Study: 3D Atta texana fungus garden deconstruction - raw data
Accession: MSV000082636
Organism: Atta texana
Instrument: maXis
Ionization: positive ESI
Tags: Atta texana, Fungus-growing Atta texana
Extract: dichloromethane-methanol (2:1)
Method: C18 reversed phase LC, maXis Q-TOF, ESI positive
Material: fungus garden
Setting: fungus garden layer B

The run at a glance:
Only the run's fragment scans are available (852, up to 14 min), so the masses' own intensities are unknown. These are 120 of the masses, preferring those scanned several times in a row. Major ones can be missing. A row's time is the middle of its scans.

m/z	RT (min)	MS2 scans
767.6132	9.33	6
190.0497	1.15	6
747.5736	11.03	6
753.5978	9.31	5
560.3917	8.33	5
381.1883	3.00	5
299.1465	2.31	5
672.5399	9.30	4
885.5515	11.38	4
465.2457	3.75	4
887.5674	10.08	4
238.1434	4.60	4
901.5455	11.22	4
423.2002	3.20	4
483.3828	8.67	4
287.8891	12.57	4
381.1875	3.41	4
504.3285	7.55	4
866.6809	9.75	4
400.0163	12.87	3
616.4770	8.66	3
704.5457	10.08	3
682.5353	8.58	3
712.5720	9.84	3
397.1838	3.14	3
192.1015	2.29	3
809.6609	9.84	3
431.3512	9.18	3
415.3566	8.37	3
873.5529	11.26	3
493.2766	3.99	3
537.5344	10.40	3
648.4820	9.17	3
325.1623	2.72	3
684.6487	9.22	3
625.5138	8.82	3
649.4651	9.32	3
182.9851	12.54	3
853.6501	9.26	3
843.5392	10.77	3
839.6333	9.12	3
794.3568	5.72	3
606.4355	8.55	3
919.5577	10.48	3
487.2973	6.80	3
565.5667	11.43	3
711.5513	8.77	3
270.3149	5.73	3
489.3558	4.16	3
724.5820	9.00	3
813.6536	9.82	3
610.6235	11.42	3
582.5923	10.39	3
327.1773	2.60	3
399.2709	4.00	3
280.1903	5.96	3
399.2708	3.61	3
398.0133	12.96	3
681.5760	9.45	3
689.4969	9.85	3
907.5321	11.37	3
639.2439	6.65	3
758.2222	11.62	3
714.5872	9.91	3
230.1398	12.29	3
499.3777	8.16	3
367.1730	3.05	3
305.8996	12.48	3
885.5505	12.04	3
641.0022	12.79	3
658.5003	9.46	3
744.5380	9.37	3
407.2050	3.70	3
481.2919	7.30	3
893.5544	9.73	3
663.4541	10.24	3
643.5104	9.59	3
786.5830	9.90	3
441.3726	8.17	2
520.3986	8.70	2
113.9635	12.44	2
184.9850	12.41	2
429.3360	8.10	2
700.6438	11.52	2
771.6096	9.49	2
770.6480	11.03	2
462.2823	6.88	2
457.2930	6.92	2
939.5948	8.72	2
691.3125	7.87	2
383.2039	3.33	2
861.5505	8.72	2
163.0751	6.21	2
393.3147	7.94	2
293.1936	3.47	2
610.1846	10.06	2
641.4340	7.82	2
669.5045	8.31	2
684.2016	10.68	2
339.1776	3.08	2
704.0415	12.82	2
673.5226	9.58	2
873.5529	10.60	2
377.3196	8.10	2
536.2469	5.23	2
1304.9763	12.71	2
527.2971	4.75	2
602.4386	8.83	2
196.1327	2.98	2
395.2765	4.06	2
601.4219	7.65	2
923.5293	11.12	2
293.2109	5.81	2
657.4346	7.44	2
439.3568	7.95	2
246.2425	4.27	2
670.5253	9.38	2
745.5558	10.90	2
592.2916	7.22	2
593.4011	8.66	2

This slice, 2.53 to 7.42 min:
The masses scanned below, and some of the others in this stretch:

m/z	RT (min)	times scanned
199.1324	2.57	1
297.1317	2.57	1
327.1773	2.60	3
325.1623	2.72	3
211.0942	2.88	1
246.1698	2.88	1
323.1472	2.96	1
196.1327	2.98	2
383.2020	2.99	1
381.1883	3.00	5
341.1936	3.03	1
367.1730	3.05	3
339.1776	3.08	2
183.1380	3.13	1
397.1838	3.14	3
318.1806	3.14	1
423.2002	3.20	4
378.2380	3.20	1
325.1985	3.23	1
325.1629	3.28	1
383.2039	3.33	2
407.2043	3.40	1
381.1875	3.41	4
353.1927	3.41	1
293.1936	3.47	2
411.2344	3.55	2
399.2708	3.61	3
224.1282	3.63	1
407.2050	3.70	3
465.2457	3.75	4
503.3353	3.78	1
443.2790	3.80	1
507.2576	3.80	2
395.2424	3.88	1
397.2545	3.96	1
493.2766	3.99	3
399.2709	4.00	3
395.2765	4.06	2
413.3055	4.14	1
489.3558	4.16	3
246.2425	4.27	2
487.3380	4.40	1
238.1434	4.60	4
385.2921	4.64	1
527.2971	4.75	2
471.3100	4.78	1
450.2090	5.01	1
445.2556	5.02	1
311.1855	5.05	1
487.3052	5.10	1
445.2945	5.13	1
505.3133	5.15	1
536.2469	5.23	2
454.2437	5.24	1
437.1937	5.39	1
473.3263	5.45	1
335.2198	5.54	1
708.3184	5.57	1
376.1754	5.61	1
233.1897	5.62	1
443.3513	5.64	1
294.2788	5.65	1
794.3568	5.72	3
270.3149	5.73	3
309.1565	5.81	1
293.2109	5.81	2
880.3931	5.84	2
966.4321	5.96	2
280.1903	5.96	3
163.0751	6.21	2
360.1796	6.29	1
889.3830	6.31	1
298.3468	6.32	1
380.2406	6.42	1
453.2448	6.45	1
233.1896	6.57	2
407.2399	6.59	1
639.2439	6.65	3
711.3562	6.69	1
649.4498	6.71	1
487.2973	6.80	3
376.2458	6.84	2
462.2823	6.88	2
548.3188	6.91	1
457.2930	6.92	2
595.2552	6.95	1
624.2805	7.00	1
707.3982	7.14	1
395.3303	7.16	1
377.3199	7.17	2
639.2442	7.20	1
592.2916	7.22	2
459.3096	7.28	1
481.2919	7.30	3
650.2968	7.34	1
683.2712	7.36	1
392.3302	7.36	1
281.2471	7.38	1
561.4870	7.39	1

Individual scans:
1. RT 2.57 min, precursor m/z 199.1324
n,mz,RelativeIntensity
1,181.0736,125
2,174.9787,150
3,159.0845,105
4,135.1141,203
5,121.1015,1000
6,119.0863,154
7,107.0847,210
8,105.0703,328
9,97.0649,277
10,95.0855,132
Ion formula C11H19O3+; adduct and structure open.
Fragment ions:
- 95.0855: C7H11+
- 97.0649: C6H9O+
- 105.0703: C8H9+
- 107.0847: C8H11+ loss of C3H8O3
- 119.0863: C9H11+
- 121.1015: C9H13+ loss of C2H6O3

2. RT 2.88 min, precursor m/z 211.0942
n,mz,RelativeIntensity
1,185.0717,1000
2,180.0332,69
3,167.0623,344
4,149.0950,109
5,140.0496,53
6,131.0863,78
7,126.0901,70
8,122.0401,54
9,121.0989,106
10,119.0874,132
Best ion formula, uncertain: C9H16NaO4+. This scan alone may not settle the call. Much of the strong signal is not assigned to this ion.

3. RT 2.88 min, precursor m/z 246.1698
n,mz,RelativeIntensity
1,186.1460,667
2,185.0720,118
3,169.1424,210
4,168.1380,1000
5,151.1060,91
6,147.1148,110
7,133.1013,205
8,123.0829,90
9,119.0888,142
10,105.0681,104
Ion formula C12H24NO4+; adduct and structure open.

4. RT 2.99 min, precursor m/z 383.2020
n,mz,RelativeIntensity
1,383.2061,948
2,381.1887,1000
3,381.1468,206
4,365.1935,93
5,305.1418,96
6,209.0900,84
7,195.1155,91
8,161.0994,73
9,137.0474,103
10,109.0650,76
Low-mass fragments fit 109.0650 C7H9O+. No confident formula. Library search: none.

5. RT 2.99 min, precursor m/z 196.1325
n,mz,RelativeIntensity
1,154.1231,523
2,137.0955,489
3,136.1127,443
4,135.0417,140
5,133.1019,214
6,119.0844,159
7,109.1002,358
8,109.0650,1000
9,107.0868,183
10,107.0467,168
Ion formula C11H18NO2+; adduct and structure open. This scan alone may not settle the call.
Fragment ions:
- 109.0650: C7H9O+ loss of C4H9NO
- 109.1002: C8H13+ loss of C3H5NO2
- 133.1019: C10H13+ loss of CH5NO2
- 137.0955: C9H13O+ loss of C2H5NO
- 154.1231: C9H16NO+ loss of C2H2O

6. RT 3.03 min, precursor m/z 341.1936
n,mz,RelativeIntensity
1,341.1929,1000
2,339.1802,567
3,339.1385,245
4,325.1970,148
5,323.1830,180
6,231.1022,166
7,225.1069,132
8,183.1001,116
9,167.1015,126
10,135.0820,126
Losses from the precursor: H2O to 323.1830. No confident formula. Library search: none.

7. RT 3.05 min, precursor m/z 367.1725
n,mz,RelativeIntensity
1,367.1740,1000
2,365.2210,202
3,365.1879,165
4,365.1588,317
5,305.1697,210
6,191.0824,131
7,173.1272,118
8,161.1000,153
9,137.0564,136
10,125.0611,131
Best ion formula, uncertain: C17H28NaO7+. This scan alone may not settle the call.

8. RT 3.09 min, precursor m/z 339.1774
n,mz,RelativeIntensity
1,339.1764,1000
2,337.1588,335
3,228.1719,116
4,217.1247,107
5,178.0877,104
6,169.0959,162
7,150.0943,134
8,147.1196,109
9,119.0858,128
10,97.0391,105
Best ion formula, uncertain: C16H28NaO6+. This scan alone may not settle the call.

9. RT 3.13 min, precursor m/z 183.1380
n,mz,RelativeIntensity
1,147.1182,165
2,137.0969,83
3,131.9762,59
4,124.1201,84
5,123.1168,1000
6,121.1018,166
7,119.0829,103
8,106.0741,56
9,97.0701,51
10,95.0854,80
Ion C11H19O2+, likely [M+H]+ of C11H18O2; structure open. This scan alone may not settle the call.
Fragment ions:
- 95.0854: C7H11+ loss of C4H8O2
- 121.1018: C9H13+ loss of C2H6O2
- 123.1168: C9H15+ loss of C2H4O2
- 137.0969: C9H13O+ loss of C2H6O

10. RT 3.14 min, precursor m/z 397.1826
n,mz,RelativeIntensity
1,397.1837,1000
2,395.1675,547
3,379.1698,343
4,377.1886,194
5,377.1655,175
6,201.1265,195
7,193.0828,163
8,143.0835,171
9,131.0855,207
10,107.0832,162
Best ion formula, uncertain: C18H30NaO8+.

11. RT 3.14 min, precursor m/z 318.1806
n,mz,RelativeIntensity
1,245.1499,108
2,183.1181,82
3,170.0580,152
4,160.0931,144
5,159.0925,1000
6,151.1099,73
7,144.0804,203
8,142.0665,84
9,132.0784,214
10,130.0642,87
Best ion formula, uncertain: C17H24N3O3+.
Fragment ions:
- 130.0642: C9H8N+
- 144.0804: C10H10N+
- 159.0925: C10H11N2+
Chance of each structure for C17H23N3O3 [M+H]+:
- tryptophylisoleucine, CCC(C)C(NC(=O)C(N)Cc1c[nH]c2ccccc12)C(=O)O, p=0.21
- CC(C)CC(NC(=O)C(N)Cc1c[nH]c2ccccc12)C(=O)O, p=0.12
- something else, p=0.67

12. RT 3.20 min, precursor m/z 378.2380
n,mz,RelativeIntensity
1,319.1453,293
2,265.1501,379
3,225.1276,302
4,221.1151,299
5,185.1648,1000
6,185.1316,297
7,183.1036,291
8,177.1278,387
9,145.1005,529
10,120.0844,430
Best ion formula, uncertain: C20H32N3O4+.

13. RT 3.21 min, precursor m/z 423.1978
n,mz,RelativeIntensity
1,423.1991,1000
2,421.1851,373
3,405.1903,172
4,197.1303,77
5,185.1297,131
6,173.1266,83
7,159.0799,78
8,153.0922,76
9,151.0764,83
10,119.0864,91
Best ion formula, uncertain: C20H32NaO8+.

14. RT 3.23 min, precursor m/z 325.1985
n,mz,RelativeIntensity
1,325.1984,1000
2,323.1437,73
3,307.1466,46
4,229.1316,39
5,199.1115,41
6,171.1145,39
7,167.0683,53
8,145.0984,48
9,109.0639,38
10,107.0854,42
Best ion formula, uncertain: C16H30NaO5+. This scan alone may not settle the call.

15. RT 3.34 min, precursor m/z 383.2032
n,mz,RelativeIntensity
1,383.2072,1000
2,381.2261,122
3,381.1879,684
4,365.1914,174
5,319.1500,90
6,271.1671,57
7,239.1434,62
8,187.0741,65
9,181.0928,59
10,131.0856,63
Low-mass fragments fit 131.0856 C10H11+. No confident formula. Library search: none.

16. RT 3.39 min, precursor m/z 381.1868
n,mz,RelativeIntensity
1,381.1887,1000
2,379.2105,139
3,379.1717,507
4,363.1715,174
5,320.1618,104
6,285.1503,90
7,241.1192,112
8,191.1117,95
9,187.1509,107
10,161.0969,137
Best ion formula, uncertain: C18H30NaO7+. This scan alone may not settle the call.

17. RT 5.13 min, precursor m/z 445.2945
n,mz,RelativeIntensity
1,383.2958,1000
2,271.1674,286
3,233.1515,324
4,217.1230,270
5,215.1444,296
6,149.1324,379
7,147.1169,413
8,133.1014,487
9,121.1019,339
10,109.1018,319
Ion formula C27H41O5+; adduct and structure open.
Fragment ions:
- 109.1018: C8H13+
- 121.1019: C9H13+
- 133.1014: C10H13+
- 147.1169: C11H15+
- 149.1324: C11H17+
- 217.1230: C14H17O2+
- 383.2958: C26H39O2+ loss of CH2O3

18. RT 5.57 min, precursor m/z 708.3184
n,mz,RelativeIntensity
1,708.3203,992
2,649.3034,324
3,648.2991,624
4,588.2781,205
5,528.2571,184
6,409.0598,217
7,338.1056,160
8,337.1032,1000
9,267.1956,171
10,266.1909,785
Losses from the precursor: C2H4O2 to 648.2991, C6H12O6 to 528.2571. No confident formula. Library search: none.

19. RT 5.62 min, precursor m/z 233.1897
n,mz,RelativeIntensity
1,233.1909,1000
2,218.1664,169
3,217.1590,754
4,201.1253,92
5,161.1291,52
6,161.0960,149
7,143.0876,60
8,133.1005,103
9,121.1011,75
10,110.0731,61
Best ion formula, uncertain: C16H25O+.
Fragment ions:
- 121.1011: C9H13+
- 133.1005: C10H13+
- 161.0960: C11H13O+ loss of C5H12
- 217.1590: C15H21O+ loss of CH4
- 218.1664: C15H22O+•
- 233.1909: C16H25O+ (precursor)
Chance of each structure for C16H24O [M+H]+:
- 1-(2,6,6-Trimethyl-2-cyclohexen-1-yl)-1,6-heptadien-3-one, C=CCCC(=O)C=CC1C(C)=CCCC1(C)C, p=0.32
- something else, p=0.68

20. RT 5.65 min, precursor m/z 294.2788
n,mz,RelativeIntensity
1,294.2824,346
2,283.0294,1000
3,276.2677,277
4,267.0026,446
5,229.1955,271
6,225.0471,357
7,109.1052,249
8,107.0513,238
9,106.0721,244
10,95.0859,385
Best ion formula, uncertain: C19H36NO+.

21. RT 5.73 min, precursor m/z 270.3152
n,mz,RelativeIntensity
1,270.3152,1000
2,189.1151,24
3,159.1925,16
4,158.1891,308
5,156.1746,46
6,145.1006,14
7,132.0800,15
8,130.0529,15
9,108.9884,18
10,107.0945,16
Ion formula C18H40N+; adduct and structure open. This scan alone may not settle the call.

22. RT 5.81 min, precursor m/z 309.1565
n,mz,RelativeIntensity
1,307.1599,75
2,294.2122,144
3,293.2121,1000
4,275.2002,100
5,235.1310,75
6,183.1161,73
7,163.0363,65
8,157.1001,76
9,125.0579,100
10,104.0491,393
Best ion formula, uncertain: C17H22N2NaO2+. Another ion of the same compound would help confirm this. Much of the strong signal is not assigned to this ion.

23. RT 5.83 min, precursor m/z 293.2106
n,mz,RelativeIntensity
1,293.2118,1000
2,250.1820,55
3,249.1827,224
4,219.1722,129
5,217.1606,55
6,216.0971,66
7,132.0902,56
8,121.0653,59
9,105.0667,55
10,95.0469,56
Best ion formula, uncertain: C18H29O3+. This scan alone may not settle the call.

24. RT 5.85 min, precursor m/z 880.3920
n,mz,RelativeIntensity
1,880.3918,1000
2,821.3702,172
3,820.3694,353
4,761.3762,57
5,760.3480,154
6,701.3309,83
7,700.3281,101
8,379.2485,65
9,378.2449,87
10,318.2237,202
Losses from the precursor: C2H4O2 to 820.3694, C6H12O6 to 700.3281. No confident formula. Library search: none.

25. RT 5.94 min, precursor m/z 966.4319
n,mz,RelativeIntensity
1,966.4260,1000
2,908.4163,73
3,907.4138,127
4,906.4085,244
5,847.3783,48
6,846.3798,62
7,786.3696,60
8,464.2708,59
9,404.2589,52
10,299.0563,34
Losses from the precursor: C2H4O2 to 906.4085, C6H12O6 to 786.3696. No confident formula. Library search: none.

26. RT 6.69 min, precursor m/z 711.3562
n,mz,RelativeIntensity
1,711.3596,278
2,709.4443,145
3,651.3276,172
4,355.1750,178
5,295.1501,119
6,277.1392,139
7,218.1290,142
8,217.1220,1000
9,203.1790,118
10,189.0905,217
Formula only (level 4): C39H44F2N8O3, [M+H]+.
Fragment ions:
- 203.1790: C15H23+
- 651.3276: C38H41F2N6O2+ loss of CH4N2O
- 711.3596: C39H45F2N8O3+ (precursor)

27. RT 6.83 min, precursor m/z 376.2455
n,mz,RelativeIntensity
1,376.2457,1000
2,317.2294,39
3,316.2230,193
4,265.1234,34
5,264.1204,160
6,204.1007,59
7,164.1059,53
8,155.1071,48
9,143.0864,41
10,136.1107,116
Ion formula C20H35NNaO4+; adduct and structure open. Another ion of the same compound would help confirm this.
Fragment ions:
- 143.0864: C11H11+
- 155.1071: C9H15O2+
- 164.1059: C10H14NO+
- 264.1204: C12H19NNaO4+
- 316.2230: C18H31NNaO2+ loss of C2H4O2
- 376.2457: C20H35NNaO4+ (precursor)

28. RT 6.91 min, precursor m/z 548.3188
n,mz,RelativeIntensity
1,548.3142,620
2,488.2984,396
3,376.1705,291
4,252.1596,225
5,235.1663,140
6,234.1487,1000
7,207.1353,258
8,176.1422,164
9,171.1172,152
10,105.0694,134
Losses from the precursor: C2H4O2 to 488.2984. Low-mass fragments fit 171.1172 C13H15+, 105.0694 C8H9+. No confident formula. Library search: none.

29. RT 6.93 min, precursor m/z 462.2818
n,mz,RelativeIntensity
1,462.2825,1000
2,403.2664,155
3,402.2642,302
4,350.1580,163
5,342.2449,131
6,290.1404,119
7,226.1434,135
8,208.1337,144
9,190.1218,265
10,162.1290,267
Best ion formula, uncertain: C24H41NNaO6+.
Fragment ions:
- 190.1218: C12H16NO+
- 208.1337: C12H18NO2+
- 226.1434: C12H20NO3+
- 350.1580: C16H25NNaO6+
- 402.2642: C24H36NO4+
- 462.2825: C24H41NNaO6+ (precursor)

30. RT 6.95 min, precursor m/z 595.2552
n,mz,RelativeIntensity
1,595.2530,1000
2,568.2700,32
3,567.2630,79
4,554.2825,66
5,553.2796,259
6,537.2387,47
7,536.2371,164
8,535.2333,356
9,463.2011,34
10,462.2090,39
Ion C34H35N4O6+, likely [M+H]+ of C34H34N4O6; structure open.

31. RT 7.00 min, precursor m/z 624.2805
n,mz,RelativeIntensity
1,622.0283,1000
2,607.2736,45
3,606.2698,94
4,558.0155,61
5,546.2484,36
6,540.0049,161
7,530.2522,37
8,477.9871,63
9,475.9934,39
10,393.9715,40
Best ion formula, uncertain: C35H38N5O6+. Another ion of the same compound would help confirm this. Much of the strong signal is not assigned to this ion.

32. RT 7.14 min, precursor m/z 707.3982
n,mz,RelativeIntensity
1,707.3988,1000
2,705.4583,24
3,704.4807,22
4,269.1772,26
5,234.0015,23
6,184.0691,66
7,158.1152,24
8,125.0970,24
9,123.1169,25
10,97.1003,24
Low-mass fragments fit 123.1169 C9H15+, 97.1003 C7H13+. No confident formula. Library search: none.

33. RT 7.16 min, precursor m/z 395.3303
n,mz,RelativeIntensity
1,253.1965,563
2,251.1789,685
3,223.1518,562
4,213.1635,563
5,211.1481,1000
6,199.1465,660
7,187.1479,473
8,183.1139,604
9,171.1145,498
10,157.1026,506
Ion formula C28H43O+; adduct and structure open. Another ion of the same compound would help confirm this.

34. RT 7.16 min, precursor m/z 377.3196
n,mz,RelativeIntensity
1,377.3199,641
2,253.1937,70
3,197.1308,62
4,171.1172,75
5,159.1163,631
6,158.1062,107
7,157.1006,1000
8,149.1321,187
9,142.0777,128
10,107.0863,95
Best ion formula, uncertain: C28H41+.
Fragment ions:
- 107.0863: C8H11+
- 142.0777: C11H10+•
- 149.1321: C11H17+
- 157.1006: C12H13+
- 159.1163: C12H15+
- 171.1172: C13H15+
- 253.1937: C19H25+
- 377.3199: C28H41+ (precursor)

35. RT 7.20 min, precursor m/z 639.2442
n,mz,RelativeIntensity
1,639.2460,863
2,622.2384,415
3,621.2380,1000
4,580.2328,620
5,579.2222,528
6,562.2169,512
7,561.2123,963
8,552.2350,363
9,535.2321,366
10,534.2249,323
Ion C35H35N4O8+, likely [M+H]+ of C35H34N4O8; structure open.

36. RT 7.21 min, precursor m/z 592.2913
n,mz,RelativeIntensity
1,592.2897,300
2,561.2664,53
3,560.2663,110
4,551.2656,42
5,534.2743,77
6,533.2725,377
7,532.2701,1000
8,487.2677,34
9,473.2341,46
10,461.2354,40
Ion C35H38N5O4+, likely [M+H]+ of C35H37N5O4; structure open.
Fragment ions:
- 473.2341: C31H29N4O+
- 532.2701: C33H34N5O2+ loss of C2H4O2
- 551.2656: C33H35N4O4+ loss of C2H3N
- 560.2663: C34H34N5O3+ loss of CH4O
- 592.2897: C35H38N5O4+ (precursor)

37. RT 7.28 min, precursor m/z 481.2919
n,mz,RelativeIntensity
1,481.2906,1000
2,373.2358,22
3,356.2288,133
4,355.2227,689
Ion C28H42NaO5+, likely [M+Na]+ of C28H42O5; structure open. This scan alone may not settle the call.
Fragment ions:
- 355.2227: C21H32NaO3+
- 481.2906: C28H42NaO5+ (precursor)
Chance of each structure for C28H42O5 [M+Na]+:
- Chaxine B, CC(C)C(C)C=CC(C)C1CCC2C(=CC(=O)OC3(C)CCC(O)CC3=O)C(=O)CCC21C, p=0.29
- something else, p=0.71

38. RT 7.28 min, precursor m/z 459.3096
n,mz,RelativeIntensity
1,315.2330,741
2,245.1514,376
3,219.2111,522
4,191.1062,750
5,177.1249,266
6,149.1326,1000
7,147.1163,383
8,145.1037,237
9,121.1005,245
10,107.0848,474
Comes out with scan 37, and together they fit one molecule, C28H42O5, as [M+Na]+ there and [M+H]+ here. The ion is then C28H43O5+.
Fragment ions:
- 107.0848: C8H11+
- 121.1005: C9H13+
- 147.1163: C11H15+
- 149.1326: C11H17+
- 191.1062: C12H15O2+
- 219.2111: C16H27+
- 315.2330: C21H31O2+
Chance of each structure for C28H42O5 [M+H]+:
- Chaxine B, CC(C)C(C)C=CC(C)C1CCC2C(=CC(=O)OC3(C)CCC(O)CC3=O)C(=O)CCC21C, p=0.19
- something else, p=0.81

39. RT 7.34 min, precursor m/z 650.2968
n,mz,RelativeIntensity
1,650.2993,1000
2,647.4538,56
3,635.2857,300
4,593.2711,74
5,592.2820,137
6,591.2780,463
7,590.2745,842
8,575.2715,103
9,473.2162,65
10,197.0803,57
Best ion formula, uncertain: C37H40N5O6+. This scan alone may not settle the call.
Fragment ions:
- 197.0803: C10H13O4+
- 473.2162: C27H29N4O4+
- 575.2715: C31H37N5O6+•
- 590.2745: C35H36N5O4+ loss of C2H4O2
- 650.2993: C37H40N5O6+ (precursor)

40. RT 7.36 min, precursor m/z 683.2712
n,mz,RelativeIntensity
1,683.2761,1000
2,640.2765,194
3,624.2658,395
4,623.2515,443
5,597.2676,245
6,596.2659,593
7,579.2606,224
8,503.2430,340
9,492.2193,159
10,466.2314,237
Losses from the precursor: C2H4O2 to 623.2515. No confident formula. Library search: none.

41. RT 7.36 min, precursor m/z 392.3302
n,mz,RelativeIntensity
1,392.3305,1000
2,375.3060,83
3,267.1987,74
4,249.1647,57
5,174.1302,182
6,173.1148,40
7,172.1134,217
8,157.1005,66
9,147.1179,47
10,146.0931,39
Best ion formula, uncertain: C28H42N+. This scan alone may not settle the call.

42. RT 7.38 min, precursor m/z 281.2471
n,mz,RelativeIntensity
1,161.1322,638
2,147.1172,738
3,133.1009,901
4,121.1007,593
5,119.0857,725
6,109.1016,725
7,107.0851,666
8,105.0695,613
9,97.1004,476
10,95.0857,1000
Ion formula C18H33O2+; adduct and structure open. This scan alone may not settle the call.
Fragment ions:
- 95.0857: C7H11+
- 97.1004: C7H13+
- 105.0695: C8H9+
- 107.0851: C8H11+
- 109.1016: C8H13+
- 119.0857: C9H11+
- 121.1007: C9H13+
- 133.1009: C10H13+
- 147.1172: C11H15+

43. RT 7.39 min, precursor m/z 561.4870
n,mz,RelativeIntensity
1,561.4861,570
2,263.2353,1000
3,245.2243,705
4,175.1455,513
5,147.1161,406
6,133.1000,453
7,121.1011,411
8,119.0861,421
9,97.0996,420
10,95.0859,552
Ion formula C36H65O4+; adduct and structure open.

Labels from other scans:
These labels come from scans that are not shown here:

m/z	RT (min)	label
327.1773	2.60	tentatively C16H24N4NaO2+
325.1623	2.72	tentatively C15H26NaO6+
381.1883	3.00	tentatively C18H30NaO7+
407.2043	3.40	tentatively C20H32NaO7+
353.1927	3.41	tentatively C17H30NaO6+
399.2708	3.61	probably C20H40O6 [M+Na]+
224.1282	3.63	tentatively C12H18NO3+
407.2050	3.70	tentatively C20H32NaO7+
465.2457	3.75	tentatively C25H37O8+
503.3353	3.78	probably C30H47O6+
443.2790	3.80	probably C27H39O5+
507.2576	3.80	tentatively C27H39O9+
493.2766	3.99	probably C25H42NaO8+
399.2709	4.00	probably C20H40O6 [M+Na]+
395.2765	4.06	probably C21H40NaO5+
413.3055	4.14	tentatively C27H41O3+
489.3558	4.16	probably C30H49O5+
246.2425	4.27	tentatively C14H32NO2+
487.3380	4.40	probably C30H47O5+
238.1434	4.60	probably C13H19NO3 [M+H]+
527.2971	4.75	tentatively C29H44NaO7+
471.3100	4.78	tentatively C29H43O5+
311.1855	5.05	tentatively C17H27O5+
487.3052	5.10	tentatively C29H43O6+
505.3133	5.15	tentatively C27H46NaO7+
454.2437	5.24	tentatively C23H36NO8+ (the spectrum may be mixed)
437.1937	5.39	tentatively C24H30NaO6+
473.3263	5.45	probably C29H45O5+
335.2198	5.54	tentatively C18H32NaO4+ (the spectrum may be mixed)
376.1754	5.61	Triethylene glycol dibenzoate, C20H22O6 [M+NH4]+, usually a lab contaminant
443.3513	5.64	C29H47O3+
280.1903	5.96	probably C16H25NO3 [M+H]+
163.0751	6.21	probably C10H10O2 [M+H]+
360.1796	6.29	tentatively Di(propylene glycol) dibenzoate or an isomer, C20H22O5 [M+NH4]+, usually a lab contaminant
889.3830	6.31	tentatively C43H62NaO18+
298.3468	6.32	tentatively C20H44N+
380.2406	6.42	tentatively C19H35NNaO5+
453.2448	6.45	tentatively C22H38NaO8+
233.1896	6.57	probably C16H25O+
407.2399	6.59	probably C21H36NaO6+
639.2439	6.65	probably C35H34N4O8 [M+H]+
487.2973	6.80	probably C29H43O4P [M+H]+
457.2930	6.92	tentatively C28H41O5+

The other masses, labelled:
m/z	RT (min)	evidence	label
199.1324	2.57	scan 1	C11H19O3+
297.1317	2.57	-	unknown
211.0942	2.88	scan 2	tentatively C9H16NaO4+ (the spectrum may be mixed)
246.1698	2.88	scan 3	probably C12H24NO4+
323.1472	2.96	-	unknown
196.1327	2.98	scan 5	probably C11H18NO2+
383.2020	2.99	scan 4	unknown
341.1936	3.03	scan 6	unknown
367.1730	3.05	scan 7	tentatively C17H28NaO7+
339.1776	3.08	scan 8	tentatively C16H28NaO6+
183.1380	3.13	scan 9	probably C11H18O2 [M+H]+
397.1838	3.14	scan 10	tentatively C18H30NaO8+
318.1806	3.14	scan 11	tentatively C17H24N3O3+
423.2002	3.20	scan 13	tentatively C20H32NaO8+
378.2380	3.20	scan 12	tentatively C20H32N3O4+
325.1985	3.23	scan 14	tentatively C16H30NaO5+
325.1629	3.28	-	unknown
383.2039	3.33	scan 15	unknown
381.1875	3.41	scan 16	tentatively C18H30NaO7+
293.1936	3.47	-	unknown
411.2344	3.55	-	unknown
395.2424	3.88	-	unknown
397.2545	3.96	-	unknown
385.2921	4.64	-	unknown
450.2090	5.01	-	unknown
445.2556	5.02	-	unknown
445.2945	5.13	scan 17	C27H41O5+
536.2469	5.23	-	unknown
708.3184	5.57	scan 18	unknown
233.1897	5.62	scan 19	tentatively C16H25O+
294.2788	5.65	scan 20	tentatively C19H36NO+
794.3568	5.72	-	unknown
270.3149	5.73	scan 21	probably C18H40N+
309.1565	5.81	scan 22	tentatively C17H22N2NaO2+ (the spectrum may be mixed)
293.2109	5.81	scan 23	tentatively C18H29O3+
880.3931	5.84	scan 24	unknown
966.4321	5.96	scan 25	unknown
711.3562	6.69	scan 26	probably C39H44F2N8O3 [M+H]+
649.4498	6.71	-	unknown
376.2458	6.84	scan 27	probably C20H35NNaO4+
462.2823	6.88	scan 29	tentatively C24H41NNaO6+
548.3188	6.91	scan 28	unknown
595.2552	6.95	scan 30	probably C34H34N4O6 [M+H]+
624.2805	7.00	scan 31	tentatively C35H38N5O6+ (the spectrum may be mixed)
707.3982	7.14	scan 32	unknown
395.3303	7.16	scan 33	probably C28H43O+
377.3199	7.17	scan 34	tentatively C28H41+
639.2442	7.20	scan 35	probably C35H34N4O8 [M+H]+
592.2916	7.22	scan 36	probably C35H37N5O4 [M+H]+
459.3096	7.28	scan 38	probably C28H42O5 [M+H]+
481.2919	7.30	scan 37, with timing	probably [M+Na]+ of the molecule that gives 459.3096 (C28H42O5)
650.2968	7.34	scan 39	tentatively C37H40N5O6+
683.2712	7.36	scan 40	unknown
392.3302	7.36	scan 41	tentatively C28H42N+
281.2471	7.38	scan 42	probably C18H33O2+
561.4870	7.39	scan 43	probably C36H65O4+

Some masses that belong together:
- At 7.28 min, 2 masses probably come from one molecule, C28H42O5: 459.3096 [M+H]+ and 481.2919 [M+Na]+.